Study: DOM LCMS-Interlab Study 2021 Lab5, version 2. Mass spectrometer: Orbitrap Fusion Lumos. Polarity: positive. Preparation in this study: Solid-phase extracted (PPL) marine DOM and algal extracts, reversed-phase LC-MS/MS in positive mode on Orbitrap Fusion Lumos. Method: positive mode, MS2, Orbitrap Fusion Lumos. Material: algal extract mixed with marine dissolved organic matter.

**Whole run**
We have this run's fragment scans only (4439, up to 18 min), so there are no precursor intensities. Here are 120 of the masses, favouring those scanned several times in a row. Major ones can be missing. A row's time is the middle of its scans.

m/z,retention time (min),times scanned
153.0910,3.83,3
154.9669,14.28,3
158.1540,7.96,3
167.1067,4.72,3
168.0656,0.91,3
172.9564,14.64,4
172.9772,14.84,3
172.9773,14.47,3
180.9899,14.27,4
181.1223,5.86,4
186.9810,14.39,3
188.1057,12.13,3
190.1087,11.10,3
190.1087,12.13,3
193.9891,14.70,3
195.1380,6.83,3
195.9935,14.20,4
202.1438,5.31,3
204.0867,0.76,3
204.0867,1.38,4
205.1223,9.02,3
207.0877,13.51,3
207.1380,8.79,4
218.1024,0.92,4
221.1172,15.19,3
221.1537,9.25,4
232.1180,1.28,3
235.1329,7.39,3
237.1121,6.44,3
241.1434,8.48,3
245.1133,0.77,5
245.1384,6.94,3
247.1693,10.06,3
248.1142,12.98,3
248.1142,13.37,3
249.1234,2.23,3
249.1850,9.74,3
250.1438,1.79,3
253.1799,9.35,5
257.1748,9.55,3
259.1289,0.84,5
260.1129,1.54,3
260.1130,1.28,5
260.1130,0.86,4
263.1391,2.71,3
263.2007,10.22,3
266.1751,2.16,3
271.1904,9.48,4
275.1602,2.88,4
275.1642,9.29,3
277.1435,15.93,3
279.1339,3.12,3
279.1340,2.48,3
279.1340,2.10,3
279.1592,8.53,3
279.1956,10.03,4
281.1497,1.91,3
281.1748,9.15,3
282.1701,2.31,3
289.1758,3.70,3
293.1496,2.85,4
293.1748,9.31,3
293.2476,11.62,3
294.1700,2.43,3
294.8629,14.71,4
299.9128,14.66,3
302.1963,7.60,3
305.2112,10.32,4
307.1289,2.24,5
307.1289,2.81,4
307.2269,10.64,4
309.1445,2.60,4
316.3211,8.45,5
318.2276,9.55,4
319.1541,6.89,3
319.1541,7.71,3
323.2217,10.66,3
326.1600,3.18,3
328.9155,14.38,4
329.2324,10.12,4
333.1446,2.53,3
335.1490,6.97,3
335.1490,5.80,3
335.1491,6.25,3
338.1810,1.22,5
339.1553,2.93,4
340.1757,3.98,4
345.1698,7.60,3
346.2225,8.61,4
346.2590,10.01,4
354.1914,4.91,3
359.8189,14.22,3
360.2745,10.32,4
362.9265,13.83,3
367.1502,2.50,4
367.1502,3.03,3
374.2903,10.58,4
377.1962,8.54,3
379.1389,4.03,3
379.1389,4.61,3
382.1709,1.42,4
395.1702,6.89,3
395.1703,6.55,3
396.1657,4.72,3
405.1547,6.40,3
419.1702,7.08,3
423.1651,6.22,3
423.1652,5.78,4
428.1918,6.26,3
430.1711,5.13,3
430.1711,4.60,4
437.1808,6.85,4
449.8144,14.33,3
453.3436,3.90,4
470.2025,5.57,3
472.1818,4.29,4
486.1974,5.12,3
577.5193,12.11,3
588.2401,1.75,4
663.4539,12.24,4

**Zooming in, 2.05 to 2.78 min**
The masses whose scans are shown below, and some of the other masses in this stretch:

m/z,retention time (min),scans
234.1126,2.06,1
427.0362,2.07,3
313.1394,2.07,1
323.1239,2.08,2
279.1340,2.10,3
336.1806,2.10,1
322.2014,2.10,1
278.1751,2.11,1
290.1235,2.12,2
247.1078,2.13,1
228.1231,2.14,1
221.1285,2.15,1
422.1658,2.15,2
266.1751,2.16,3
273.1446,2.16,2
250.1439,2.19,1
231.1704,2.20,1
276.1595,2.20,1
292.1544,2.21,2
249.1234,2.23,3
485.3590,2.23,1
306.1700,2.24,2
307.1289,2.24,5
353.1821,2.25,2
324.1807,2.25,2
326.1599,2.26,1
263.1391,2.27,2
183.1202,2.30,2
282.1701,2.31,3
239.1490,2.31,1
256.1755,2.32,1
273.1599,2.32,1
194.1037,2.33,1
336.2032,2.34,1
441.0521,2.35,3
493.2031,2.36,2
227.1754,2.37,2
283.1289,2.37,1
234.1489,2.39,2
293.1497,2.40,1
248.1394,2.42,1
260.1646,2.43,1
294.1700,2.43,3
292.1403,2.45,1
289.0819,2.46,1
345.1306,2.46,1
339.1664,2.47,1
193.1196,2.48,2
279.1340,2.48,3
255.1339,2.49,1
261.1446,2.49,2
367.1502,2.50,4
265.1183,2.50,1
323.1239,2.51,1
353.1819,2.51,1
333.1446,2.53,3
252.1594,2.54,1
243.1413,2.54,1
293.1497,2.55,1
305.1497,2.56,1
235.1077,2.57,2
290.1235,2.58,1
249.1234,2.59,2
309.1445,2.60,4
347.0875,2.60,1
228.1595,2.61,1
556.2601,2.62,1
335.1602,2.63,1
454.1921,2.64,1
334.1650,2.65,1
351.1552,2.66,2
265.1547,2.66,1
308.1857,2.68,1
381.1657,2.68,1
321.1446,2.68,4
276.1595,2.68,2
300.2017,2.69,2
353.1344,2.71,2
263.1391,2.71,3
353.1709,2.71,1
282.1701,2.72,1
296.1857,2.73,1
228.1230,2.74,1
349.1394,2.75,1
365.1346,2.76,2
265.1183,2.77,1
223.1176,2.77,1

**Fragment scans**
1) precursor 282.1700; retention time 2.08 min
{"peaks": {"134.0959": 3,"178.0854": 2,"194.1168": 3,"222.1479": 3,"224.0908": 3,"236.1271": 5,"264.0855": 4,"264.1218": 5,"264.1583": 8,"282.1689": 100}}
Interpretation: C15H24NO4+; most likely C15H23NO4 as [M+H]+. No structure assigned.
Fragment ions: 134.0959 = C9H12N+ | 178.0854 = C10H12NO2+ | 194.1168 = C11H16NO2+ loss of C4H8O2 | 222.1479 = C13H20NO2+ loss of C2H4O2 | 224.0908 = C11H14NO4+ loss of C4H10 | 236.1271 = C13H18NO3+ loss of C2H6O | 264.1583 = C15H22NO3+ loss of H2O | 282.1689 = C15H24NO4+ (precursor)
Candidates for C15H23NO4 [M+H]+, with the chance of each: 11-azaartemisinin, CC1CCC2C(C)C(O)=NC3OC4(C)CCC1C32OO4 20% | CC1CCC2CC(=O)N(C)C3OC4(C)CCC1C23OO4 7% | ethyl 4-[bis(2-hydroxypropyl)amino]benzoate, CCOC(=O)c1ccc(N(CC(C)O)CC(C)O)cc1 6% | not listed 67%

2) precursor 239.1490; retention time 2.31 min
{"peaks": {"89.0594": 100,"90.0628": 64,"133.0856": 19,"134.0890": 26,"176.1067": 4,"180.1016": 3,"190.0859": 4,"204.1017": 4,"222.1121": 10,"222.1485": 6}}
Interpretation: C10H23O6+; most likely C10H22O6 as [M+H]+. No structure assigned.
Fragment ions: 89.0594 = C4H9O2+ | 133.0856 = C6H13O3+
Candidates for C10H22O6 [M+H]+, with the chance of each: pentaethylene glycol, OCCOCCOCCOCCOCCO 31% | not listed 69%

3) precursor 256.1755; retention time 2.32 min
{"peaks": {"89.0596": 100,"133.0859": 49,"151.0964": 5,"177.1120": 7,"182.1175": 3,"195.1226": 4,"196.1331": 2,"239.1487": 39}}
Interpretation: Elutes with scan 2, and together they fit one molecule, C10H22O6, as [M+H]+ there and [M+NH4]+ here. Best structure, with high confidence: pentaethylene glycol, OCCOCCOCCOCCOCCO (C10H22O6, [M+NH4]+).
Fragment ions: 89.0596 = C4H9O2+ | 133.0859 = C6H13O3+ | 151.0964 = C6H15O4+ | 177.1120 = C8H17O4+ | 239.1487 = C10H23O6+ loss of NH3
Candidates for C10H22O6 [M+NH4]+, with the chance of each: pentaethylene glycol, OCCOCCOCCOCCOCCO 91% | not listed 9%

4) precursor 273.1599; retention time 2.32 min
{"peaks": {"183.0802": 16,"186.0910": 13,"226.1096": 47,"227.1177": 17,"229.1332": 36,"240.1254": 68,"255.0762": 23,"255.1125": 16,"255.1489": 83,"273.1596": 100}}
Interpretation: Ion formula probably C16H21N2O2+.
Fragment ions: 183.0802 = C13H11O+ loss of C3H10N2O | 186.0910 = C12H12NO+ loss of C4H9NO | 226.1096 = C14H14N2O+• | 227.1177 = C14H15N2O+ loss of C2H6O | 229.1332 = C14H17N2O+ loss of C2H4O | 240.1254 = C15H16N2O+• | 255.1489 = C16H19N2O+ loss of H2O | 273.1596 = C16H21N2O2+ (precursor)

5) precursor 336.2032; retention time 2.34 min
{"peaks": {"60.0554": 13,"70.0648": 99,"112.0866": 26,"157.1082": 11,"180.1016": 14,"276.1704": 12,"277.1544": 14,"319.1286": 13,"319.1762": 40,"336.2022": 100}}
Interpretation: C16H26N5O3+; most likely C16H25N5O3 as [M+H]+. No structure assigned.
Fragment ions: 70.0648 = C4H8N+ | 112.0866 = C5H10N3+ | 157.1082 = C6H13N4O+ | 180.1016 = C10H14NO2+ | 276.1704 = C15H22N3O2+ loss of CH4N2O | 277.1544 = C15H21N2O3+ loss of CH5N3 | 319.1762 = C16H23N4O3+ loss of NH3 | 336.2022 = C16H26N5O3+ (precursor)

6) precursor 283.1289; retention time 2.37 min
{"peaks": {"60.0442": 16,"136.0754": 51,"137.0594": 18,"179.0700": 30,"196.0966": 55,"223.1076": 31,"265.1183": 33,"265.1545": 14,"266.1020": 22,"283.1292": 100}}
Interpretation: Ion formula C13H19N2O5+; adduct and structure open.
Fragment ions: 60.0442 = C2H6NO+ | 136.0754 = C8H10NO+ | 137.0594 = C8H9O2+ | 179.0700 = C10H11O3+ | 196.0966 = C10H14NO3+ loss of C3H5NO2 | 223.1076 = C11H15N2O3+ loss of C2H4O2 | 265.1183 = C13H17N2O4+ loss of H2O | 266.1020 = C13H16NO5+ loss of NH3 | 283.1292 = C13H19N2O5+ (precursor)

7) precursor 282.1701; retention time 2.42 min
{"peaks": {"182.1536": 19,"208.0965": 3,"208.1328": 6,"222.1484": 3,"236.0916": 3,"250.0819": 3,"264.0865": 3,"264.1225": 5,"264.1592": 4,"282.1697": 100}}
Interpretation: Ion formula C15H24NO4+; adduct and structure open.
Fragment ions: 182.1536 = C11H20NO+ | 208.0965 = C11H14NO3+ loss of C4H10O | 208.1328 = C12H18NO2+ loss of C3H6O2 | 222.1484 = C13H20NO2+ loss of C2H4O2 | 264.1592 = C15H22NO3+ loss of H2O | 282.1697 = C15H24NO4+ (precursor)

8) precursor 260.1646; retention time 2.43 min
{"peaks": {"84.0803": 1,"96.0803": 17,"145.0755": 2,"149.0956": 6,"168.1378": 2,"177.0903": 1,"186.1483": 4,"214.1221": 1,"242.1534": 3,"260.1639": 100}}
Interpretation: Ion formula C16H22NO2+; adduct and structure open.
Fragment ions: 84.0803 = C5H10N+ | 96.0803 = C6H10N+ | 149.0956 = C10H13O+ | 168.1378 = C10H18NO+ loss of C6H4O | 177.0903 = C11H13O2+ loss of C5H9N | 214.1221 = C14H16NO+ loss of C2H6O | 242.1534 = C16H20NO+ loss of H2O | 260.1639 = C16H22NO2+ (precursor)

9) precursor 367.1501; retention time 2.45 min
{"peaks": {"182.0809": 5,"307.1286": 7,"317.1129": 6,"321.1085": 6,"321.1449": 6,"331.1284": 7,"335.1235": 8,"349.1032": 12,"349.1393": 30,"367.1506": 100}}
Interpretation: C17H23N2O7+; most likely C17H22N2O7 as [M+H]+. No structure assigned.
Fragment ions: 182.0809 = C9H12NO3+ | 307.1286 = C15H19N2O5+ loss of C2H4O2 | 317.1129 = C16H17N2O5+ | 331.1284 = C17H19N2O5+ loss of 2 H2O | 335.1235 = C16H19N2O6+ loss of CH4O | 349.1393 = C17H21N2O6+ loss of H2O | 367.1506 = C17H23N2O7+ (precursor)

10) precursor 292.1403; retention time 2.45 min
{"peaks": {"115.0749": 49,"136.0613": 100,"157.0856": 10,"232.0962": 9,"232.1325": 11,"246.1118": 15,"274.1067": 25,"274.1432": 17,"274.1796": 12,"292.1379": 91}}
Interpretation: Small ions: 157.0856 C8H13O3+, 136.0613 C5H6N5+, 115.0749 C6H11O2+. Possible markers: 136.0613 (protonated adenine). Formula candidates: C13H18N5O3+, score 0.34.

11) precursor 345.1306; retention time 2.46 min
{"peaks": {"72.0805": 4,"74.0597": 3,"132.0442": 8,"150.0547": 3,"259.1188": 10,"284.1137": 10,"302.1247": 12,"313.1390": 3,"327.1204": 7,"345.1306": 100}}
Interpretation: Mass differences fit HNCO to 302.1247. Small ions: 74.0597 C3H8NO+, 72.0805 C4H10N+.

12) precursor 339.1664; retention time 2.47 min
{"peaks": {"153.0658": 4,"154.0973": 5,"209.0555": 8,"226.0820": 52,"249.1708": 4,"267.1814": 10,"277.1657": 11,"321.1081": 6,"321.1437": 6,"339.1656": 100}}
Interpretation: Ion formula probably C15H23N4O5+.
Fragment ions: 153.0658 = C7H9N2O2+ | 154.0973 = C7H12N3O+ | 209.0555 = C9H9N2O4+ | 226.0820 = C9H12N3O4+ | 249.1708 = C13H21N4O+ loss of C2H2O4 | 267.1814 = C13H23N4O2+ loss of C2O3 | 277.1657 = C14H21N4O2+ loss of CH2O3 | 339.1656 = C15H23N4O5+ (precursor)

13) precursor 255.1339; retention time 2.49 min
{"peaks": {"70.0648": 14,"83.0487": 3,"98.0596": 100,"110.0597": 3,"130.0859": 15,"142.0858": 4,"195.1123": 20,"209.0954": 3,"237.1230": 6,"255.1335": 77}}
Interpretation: C12H19N2O4+; most likely C12H18N2O4 as [M+H]+. No structure assigned. Likely class: Carboxylic acids and derivatives.
Fragment ions: 70.0648 = C4H8N+ | 98.0596 = C5H8NO+ | 130.0859 = C6H12NO2+ | 142.0858 = C7H12NO2+ | 195.1123 = C10H15N2O2+ loss of C2H4O2 | 237.1230 = C12H17N2O3+ loss of H2O | 255.1335 = C12H19N2O4+ (precursor)
Candidates for C12H18N2O4 [M+H]+, with the chance of each: COC(=O)C1CCCN1C(=O)C1CCCC(=O)N1 27% | not listed 73%

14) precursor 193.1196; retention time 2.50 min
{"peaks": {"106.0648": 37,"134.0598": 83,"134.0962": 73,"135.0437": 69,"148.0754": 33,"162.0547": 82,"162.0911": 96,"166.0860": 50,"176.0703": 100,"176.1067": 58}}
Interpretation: Ion formula C8H13N6+; adduct and structure open. A better scan would help confirm this. Some main peaks are unassigned, so the spectrum may be mixed.

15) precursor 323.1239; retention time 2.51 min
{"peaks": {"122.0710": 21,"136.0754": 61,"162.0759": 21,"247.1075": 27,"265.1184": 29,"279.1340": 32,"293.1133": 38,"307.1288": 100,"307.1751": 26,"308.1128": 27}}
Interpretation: C15H19N2O6+; most likely C15H18N2O6 as [M+H]+. No structure assigned. A better scan would help confirm this.
Fragment ions: 136.0754 = C8H10NO+ | 162.0759 = C6H12NO4+ | 247.1075 = C13H15N2O3+ loss of C2H4O3 | 265.1184 = C13H17N2O4+ loss of C2H2O2 | 279.1340 = C14H19N2O4+ loss of CO2 | 293.1133 = C14H17N2O5+ loss of CH2O

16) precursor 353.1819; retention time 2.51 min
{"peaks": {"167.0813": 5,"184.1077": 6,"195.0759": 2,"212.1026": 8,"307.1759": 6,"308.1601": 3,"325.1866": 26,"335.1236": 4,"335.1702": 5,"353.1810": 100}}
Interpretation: Ion formula C16H25N4O5+; adduct and structure open.
Fragment ions: 167.0813 = C8H11N2O2+ | 184.1077 = C8H14N3O2+ | 195.0759 = C9H11N2O3+ | 212.1026 = C9H14N3O3+ | 307.1759 = C15H23N4O3+ loss of CH2O2 | 308.1601 = C15H22N3O4+ loss of CH3NO | 325.1866 = C15H25N4O4+ loss of CO | 335.1702 = C16H23N4O4+ loss of H2O | 353.1810 = C16H25N4O5+ (precursor)

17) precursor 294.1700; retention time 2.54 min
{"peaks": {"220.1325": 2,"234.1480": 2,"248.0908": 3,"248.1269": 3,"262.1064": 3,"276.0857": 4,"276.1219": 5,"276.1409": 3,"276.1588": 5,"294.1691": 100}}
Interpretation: Ion formula probably C16H24NO4+.
Fragment ions: 220.1325 = C13H18NO2+ loss of C3H6O2 | 234.1480 = C14H20NO2+ loss of C2H4O2 | 248.1269 = C14H18NO3+ loss of C2H6O | 276.1588 = C16H22NO3+ loss of H2O | 294.1691 = C16H24NO4+ (precursor)

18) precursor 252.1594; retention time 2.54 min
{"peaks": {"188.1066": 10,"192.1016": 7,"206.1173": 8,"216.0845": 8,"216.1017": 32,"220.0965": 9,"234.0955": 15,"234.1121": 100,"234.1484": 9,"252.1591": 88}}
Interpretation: Ion formula C14H22NO3+; adduct and structure open. This ion alone may not settle the call.

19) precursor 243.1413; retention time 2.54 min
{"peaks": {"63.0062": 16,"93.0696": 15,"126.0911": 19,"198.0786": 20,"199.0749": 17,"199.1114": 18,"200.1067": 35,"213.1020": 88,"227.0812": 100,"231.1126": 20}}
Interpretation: Small ions: 93.0696 C7H9+.

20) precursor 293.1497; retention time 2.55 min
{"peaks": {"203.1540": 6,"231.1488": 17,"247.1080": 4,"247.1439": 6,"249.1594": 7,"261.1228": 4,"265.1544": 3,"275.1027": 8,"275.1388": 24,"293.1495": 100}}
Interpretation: C15H21N2O4+; most likely C15H20N2O4 as [M+H]+. No structure assigned.
Fragment ions: 203.1540 = C13H19N2+ loss of C2H2O4 | 231.1488 = C14H19N2O+ loss of CH2O3 | 247.1080 = C13H15N2O3+ loss of C2H6O | 247.1439 = C14H19N2O2+ loss of CH2O2 | 249.1594 = C14H21N2O2+ loss of CO2 | 261.1228 = C14H17N2O3+ loss of CH4O | 265.1544 = C14H21N2O3+ loss of CO | 275.1388 = C15H19N2O3+ loss of H2O | 293.1495 = C15H21N2O4+ (precursor)

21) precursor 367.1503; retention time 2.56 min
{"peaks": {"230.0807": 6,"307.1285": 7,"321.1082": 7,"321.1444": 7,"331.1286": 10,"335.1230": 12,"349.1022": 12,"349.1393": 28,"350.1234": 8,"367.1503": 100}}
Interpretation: Ion formula probably C17H23N2O7+.
Fragment ions: 230.0807 = C13H12NO3+ | 307.1285 = C15H19N2O5+ loss of C2H4O2 | 321.1082 = C15H17N2O6+ loss of C2H6O | 321.1444 = C16H21N2O5+ loss of CH2O2 | 331.1286 = C17H19N2O5+ loss of 2 H2O | 335.1230 = C16H19N2O6+ loss of CH4O | 349.1393 = C17H21N2O6+ loss of H2O | 350.1234 = C17H20NO7+ loss of NH3 | 367.1503 = C17H23N2O7+ (precursor)

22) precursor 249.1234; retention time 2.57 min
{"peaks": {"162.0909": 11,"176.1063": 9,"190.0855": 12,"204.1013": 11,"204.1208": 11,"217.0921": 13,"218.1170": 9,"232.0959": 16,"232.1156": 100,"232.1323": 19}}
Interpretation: Ion formula probably C13H17N2O3+. Some main peaks are unassigned, so the spectrum may be mixed.

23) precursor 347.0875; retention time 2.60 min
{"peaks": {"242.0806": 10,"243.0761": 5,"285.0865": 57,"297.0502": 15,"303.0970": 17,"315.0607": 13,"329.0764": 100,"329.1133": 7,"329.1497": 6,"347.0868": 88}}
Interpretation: C16H15N2O7+; most likely C16H14N2O7 as [M+H]+. No structure assigned.
Fragment ions: 242.0806 = C14H12NO3+ | 243.0761 = C13H11N2O3+ | 285.0865 = C15H13N2O4+ loss of CH2O3 | 297.0502 = C15H9N2O5+ | 303.0970 = C15H15N2O5+ loss of CO2 | 315.0607 = C15H11N2O6+ loss of CH4O | 329.0764 = C16H13N2O6+ loss of H2O | 347.0868 = C16H15N2O7+ (precursor)
Candidates for C16H14N2O7 [M+H]+, with the chance of each: COC(=O)c1c(C)nc(CO)c(C(=O)O)c1-c1ccccc1[N+](=O)[O-] 20% | not listed 80%

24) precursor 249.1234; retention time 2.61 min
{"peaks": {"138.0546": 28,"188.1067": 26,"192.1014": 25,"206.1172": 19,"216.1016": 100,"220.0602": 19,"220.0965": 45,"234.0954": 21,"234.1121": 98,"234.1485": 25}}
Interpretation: Ion formula C13H17N2O3+; adduct and structure open. A better scan would help confirm this.

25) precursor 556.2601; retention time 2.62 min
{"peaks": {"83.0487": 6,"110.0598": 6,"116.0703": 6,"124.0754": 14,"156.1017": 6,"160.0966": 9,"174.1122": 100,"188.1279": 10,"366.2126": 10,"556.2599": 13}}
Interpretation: C23H42NO14+; most likely C23H41NO14 as [M+H]+. No structure assigned.
Fragment ions: 83.0487 = C5H7O+ | 110.0598 = C6H8NO+ | 116.0703 = C5H10NO2+ | 124.0754 = C7H10NO+ | 156.1017 = C8H14NO2+ | 160.0966 = C7H14NO3+ | 174.1122 = C8H16NO3+ | 188.1279 = C9H18NO3+ | 556.2599 = C23H42NO14+ (precursor)

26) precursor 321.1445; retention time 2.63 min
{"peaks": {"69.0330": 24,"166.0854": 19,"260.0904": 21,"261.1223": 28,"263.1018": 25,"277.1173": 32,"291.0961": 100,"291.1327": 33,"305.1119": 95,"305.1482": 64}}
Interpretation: C16H21N2O5+; most likely C16H20N2O5 as [M+H]+. No structure assigned.
Fragment ions: 69.0330 = C4H5O+ | 166.0854 = C9H12NO2+ | 260.0904 = C14H14NO4+ loss of C2H7NO | 261.1223 = C14H17N2O3+ loss of C2H4O2 | 263.1018 = C13H15N2O4+ loss of C3H6O | 277.1173 = C14H17N2O4+ loss of C2H4O | 291.0961 = C14H15N2O5+ loss of C2H6 | 291.1327 = C15H19N2O4+ loss of CH2O | 305.1119 = C15H17N2O5+ loss of CH4

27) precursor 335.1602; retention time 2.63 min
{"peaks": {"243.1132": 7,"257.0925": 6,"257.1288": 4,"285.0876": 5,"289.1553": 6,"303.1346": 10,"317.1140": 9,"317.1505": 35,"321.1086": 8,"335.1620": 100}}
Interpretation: No annotation.

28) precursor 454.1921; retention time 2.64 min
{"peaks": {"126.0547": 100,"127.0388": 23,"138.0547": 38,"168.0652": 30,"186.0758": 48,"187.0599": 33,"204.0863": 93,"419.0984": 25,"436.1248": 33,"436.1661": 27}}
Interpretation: C18H32NO12+; most likely C18H31NO12 as [M+H]+. No structure assigned.
Fragment ions: 126.0547 = C6H8NO2+ | 127.0388 = C6H7O3+ | 138.0547 = C7H8NO2+ | 168.0652 = C8H10NO3+ | 186.0758 = C8H12NO4+ | 187.0599 = C8H11O5+ | 204.0863 = C8H14NO5+

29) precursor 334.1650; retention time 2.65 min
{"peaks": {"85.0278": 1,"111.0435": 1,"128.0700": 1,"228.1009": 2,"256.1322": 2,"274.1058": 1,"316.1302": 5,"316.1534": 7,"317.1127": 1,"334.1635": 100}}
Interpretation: C18H24NO5+; most likely C18H23NO5 as [M+H]+. No structure assigned.
Fragment ions: 85.0278 = C4H5O2+ | 111.0435 = C6H7O2+ | 128.0700 = C6H10NO2+ | 228.1009 = C14H14NO2+ | 256.1322 = C16H18NO2+ loss of C2H6O3 | 274.1058 = C15H16NO4+ loss of C3H8O | 316.1302 = C18H20O5+• | 316.1534 = C18H22NO4+ loss of H2O | 334.1635 = C18H24NO5+ (precursor)

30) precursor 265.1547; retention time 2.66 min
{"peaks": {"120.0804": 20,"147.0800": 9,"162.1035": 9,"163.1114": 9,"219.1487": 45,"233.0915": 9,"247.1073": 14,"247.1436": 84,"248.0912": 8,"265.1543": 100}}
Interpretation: Ion formula C14H21N2O3+; adduct and structure open.
Fragment ions: 120.0804 = C8H10N+ | 147.0800 = C10H11O+ | 162.1035 = C11H14O+• | 163.1114 = C11H15O+ | 219.1487 = C13H19N2O+ loss of CH2O2 | 247.1436 = C14H19N2O2+ loss of H2O | 265.1543 = C14H21N2O3+ (precursor)

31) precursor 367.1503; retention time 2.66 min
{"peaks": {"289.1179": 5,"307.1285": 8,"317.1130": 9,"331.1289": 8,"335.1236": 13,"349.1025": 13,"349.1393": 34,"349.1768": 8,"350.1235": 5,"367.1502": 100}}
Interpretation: C17H23N2O7+; most likely C17H22N2O7 as [M+H]+. No structure assigned.
Fragment ions: 289.1179 = C15H17N2O4+ loss of C2H6O3 | 307.1285 = C15H19N2O5+ loss of C2H4O2 | 317.1130 = C16H17N2O5+ | 331.1289 = C17H19N2O5+ loss of 2 H2O | 335.1236 = C16H19N2O6+ loss of CH4O | 349.1393 = C17H21N2O6+ loss of H2O | 350.1235 = C17H20NO7+ loss of NH3 | 367.1502 = C17H23N2O7+ (precursor)

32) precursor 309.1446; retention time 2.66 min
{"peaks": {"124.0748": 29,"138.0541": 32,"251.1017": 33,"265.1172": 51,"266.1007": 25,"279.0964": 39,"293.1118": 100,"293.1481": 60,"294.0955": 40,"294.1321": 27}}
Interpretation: Ion formula probably C15H21N2O5+. A better scan would help confirm this.
Fragment ions: 124.0748 = C7H10NO+ | 138.0541 = C7H8NO2+ | 251.1017 = C12H15N2O4+ loss of C3H6O | 265.1172 = C13H17N2O4+ loss of C2H4O | 266.1007 = C13H16NO5+ loss of C2H5N | 279.0964 = C13H15N2O5+ loss of C2H6 | 293.1118 = C14H17N2O5+ loss of CH4

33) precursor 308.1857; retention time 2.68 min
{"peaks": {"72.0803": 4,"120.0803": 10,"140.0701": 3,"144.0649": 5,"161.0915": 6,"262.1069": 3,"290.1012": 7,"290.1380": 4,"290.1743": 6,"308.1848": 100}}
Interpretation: Ion formula probably C17H26NO4+.
Fragment ions: 72.0803 = C4H10N+ | 120.0803 = C8H10N+ | 140.0701 = C7H10NO2+ | 144.0649 = C6H10NO3+ | 290.1743 = C17H24NO3+ loss of H2O | 308.1848 = C17H26NO4+ (precursor)
Candidates for C17H25NO4 [M+H]+, with the chance of each: CC(C)CC(CC(=O)C(O)C(N)Cc1ccccc1)C(=O)O 15% | not listed 85%

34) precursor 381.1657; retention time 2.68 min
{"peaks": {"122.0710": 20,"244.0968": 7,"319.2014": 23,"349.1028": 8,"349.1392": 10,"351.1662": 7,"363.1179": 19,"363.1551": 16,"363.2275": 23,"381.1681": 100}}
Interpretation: Likely metal adduct ion.

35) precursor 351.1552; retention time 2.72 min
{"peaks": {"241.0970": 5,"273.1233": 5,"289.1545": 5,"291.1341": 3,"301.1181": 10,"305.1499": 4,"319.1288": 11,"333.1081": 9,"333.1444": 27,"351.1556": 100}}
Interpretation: Ion formula probably C17H23N2O6+.
Fragment ions: 241.0970 = C14H13N2O2+ | 273.1233 = C15H17N2O3+ loss of C2H6O3 | 289.1545 = C16H21N2O3+ loss of CH2O3 | 291.1341 = C15H19N2O4+ loss of C2H4O2 | 301.1181 = C16H17N2O4+ | 319.1288 = C16H19N2O5+ loss of CH4O | 333.1444 = C17H21N2O5+ loss of H2O | 351.1556 = C17H23N2O6+ (precursor)

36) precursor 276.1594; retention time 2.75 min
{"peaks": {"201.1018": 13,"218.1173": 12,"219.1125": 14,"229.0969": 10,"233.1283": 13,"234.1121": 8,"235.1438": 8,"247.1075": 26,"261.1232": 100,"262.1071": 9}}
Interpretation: Likely calcium adduct ion: CaC10H26N3O3+.

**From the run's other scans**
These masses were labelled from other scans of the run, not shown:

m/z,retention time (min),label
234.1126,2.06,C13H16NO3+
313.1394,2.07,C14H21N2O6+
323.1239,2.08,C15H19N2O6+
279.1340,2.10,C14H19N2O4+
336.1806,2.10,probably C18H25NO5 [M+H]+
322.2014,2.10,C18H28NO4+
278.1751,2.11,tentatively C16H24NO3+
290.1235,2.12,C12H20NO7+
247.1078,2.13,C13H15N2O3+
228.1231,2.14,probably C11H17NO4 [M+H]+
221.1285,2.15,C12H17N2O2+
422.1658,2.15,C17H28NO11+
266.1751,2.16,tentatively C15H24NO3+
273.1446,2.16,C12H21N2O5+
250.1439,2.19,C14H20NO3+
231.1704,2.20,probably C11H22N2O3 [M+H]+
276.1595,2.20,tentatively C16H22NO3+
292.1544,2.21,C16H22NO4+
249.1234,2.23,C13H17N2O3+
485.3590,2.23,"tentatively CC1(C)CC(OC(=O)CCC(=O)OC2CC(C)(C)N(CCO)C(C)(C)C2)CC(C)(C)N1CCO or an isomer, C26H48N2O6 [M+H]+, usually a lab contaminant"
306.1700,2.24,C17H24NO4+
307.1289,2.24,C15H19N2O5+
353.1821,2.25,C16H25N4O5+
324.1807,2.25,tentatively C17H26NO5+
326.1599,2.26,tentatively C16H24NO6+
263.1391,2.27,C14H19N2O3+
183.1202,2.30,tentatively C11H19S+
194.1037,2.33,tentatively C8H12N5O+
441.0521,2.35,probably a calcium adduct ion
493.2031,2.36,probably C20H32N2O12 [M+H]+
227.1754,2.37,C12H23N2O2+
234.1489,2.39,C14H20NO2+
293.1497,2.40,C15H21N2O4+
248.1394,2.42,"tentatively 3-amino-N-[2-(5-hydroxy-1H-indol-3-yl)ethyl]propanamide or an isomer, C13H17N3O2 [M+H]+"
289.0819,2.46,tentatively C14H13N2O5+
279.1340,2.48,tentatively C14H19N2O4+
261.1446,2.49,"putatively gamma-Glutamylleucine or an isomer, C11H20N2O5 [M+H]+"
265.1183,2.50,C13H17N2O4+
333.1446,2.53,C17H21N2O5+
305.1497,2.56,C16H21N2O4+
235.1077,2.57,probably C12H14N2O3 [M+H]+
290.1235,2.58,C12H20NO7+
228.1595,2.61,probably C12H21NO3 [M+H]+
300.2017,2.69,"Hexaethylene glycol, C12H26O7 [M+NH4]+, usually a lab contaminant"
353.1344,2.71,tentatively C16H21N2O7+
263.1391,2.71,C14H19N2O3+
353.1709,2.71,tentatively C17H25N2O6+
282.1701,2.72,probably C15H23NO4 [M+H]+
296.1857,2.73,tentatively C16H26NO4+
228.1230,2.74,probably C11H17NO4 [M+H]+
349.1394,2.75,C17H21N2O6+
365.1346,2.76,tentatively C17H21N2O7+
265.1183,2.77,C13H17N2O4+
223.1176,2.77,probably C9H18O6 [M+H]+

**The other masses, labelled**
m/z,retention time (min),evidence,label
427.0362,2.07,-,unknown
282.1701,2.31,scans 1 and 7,probably C15H23NO4 [M+H]+
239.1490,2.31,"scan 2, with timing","probably [M+H]+ of the molecule that gives 256.1755 (pentaethylene glycol), usually a lab contaminant"
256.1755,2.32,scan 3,"pentaethylene glycol, C10H22O6 [M+NH4]+, usually a lab contaminant"
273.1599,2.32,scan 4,tentatively C16H21N2O2+
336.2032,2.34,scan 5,probably C16H25N5O3 [M+H]+
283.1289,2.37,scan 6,C13H19N2O5+
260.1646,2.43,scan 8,C16H22NO2+
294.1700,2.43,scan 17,tentatively C16H24NO4+
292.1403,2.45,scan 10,unknown
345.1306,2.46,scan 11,unknown
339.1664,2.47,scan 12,tentatively C15H23N4O5+
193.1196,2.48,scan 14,probably C8H13N6+ (the spectrum may be mixed)
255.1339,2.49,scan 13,probably C12H18N2O4 [M+H]+
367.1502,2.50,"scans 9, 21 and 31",probably C17H22N2O7 [M+H]+
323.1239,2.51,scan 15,probably C15H18N2O6 [M+H]+
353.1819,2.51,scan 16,C16H25N4O5+
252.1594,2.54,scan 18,probably C14H22NO3+
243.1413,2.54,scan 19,unknown
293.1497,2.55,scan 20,probably C15H20N2O4 [M+H]+
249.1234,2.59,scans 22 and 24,tentatively C13H17N2O3+ (the spectrum may be mixed)
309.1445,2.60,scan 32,tentatively C15H21N2O5+
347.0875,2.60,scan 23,probably C16H14N2O7 [M+H]+
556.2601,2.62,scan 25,probably C23H41NO14 [M+H]+
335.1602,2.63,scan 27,unknown
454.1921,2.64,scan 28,probably C18H31NO12 [M+H]+
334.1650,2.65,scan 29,probably C18H23NO5 [M+H]+
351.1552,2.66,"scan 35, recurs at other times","tentatively C17H23N2O6+ (perhaps background, or a peak's tail)"
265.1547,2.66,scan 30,C14H21N2O3+
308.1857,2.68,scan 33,tentatively C17H26NO4+
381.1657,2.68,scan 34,probably a metal adduct ion
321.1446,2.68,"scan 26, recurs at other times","probably C16H20N2O5 [M+H]+ (perhaps background, or a peak's tail)"
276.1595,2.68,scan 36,probably a calcium adduct ion

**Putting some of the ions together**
- At 2.32 min, 2 masses probably come from one molecule, pentaethylene glycol (C10H22O6), usually a lab contaminant: 256.1755 [M+NH4]+ and 239.1490 [M+H]+.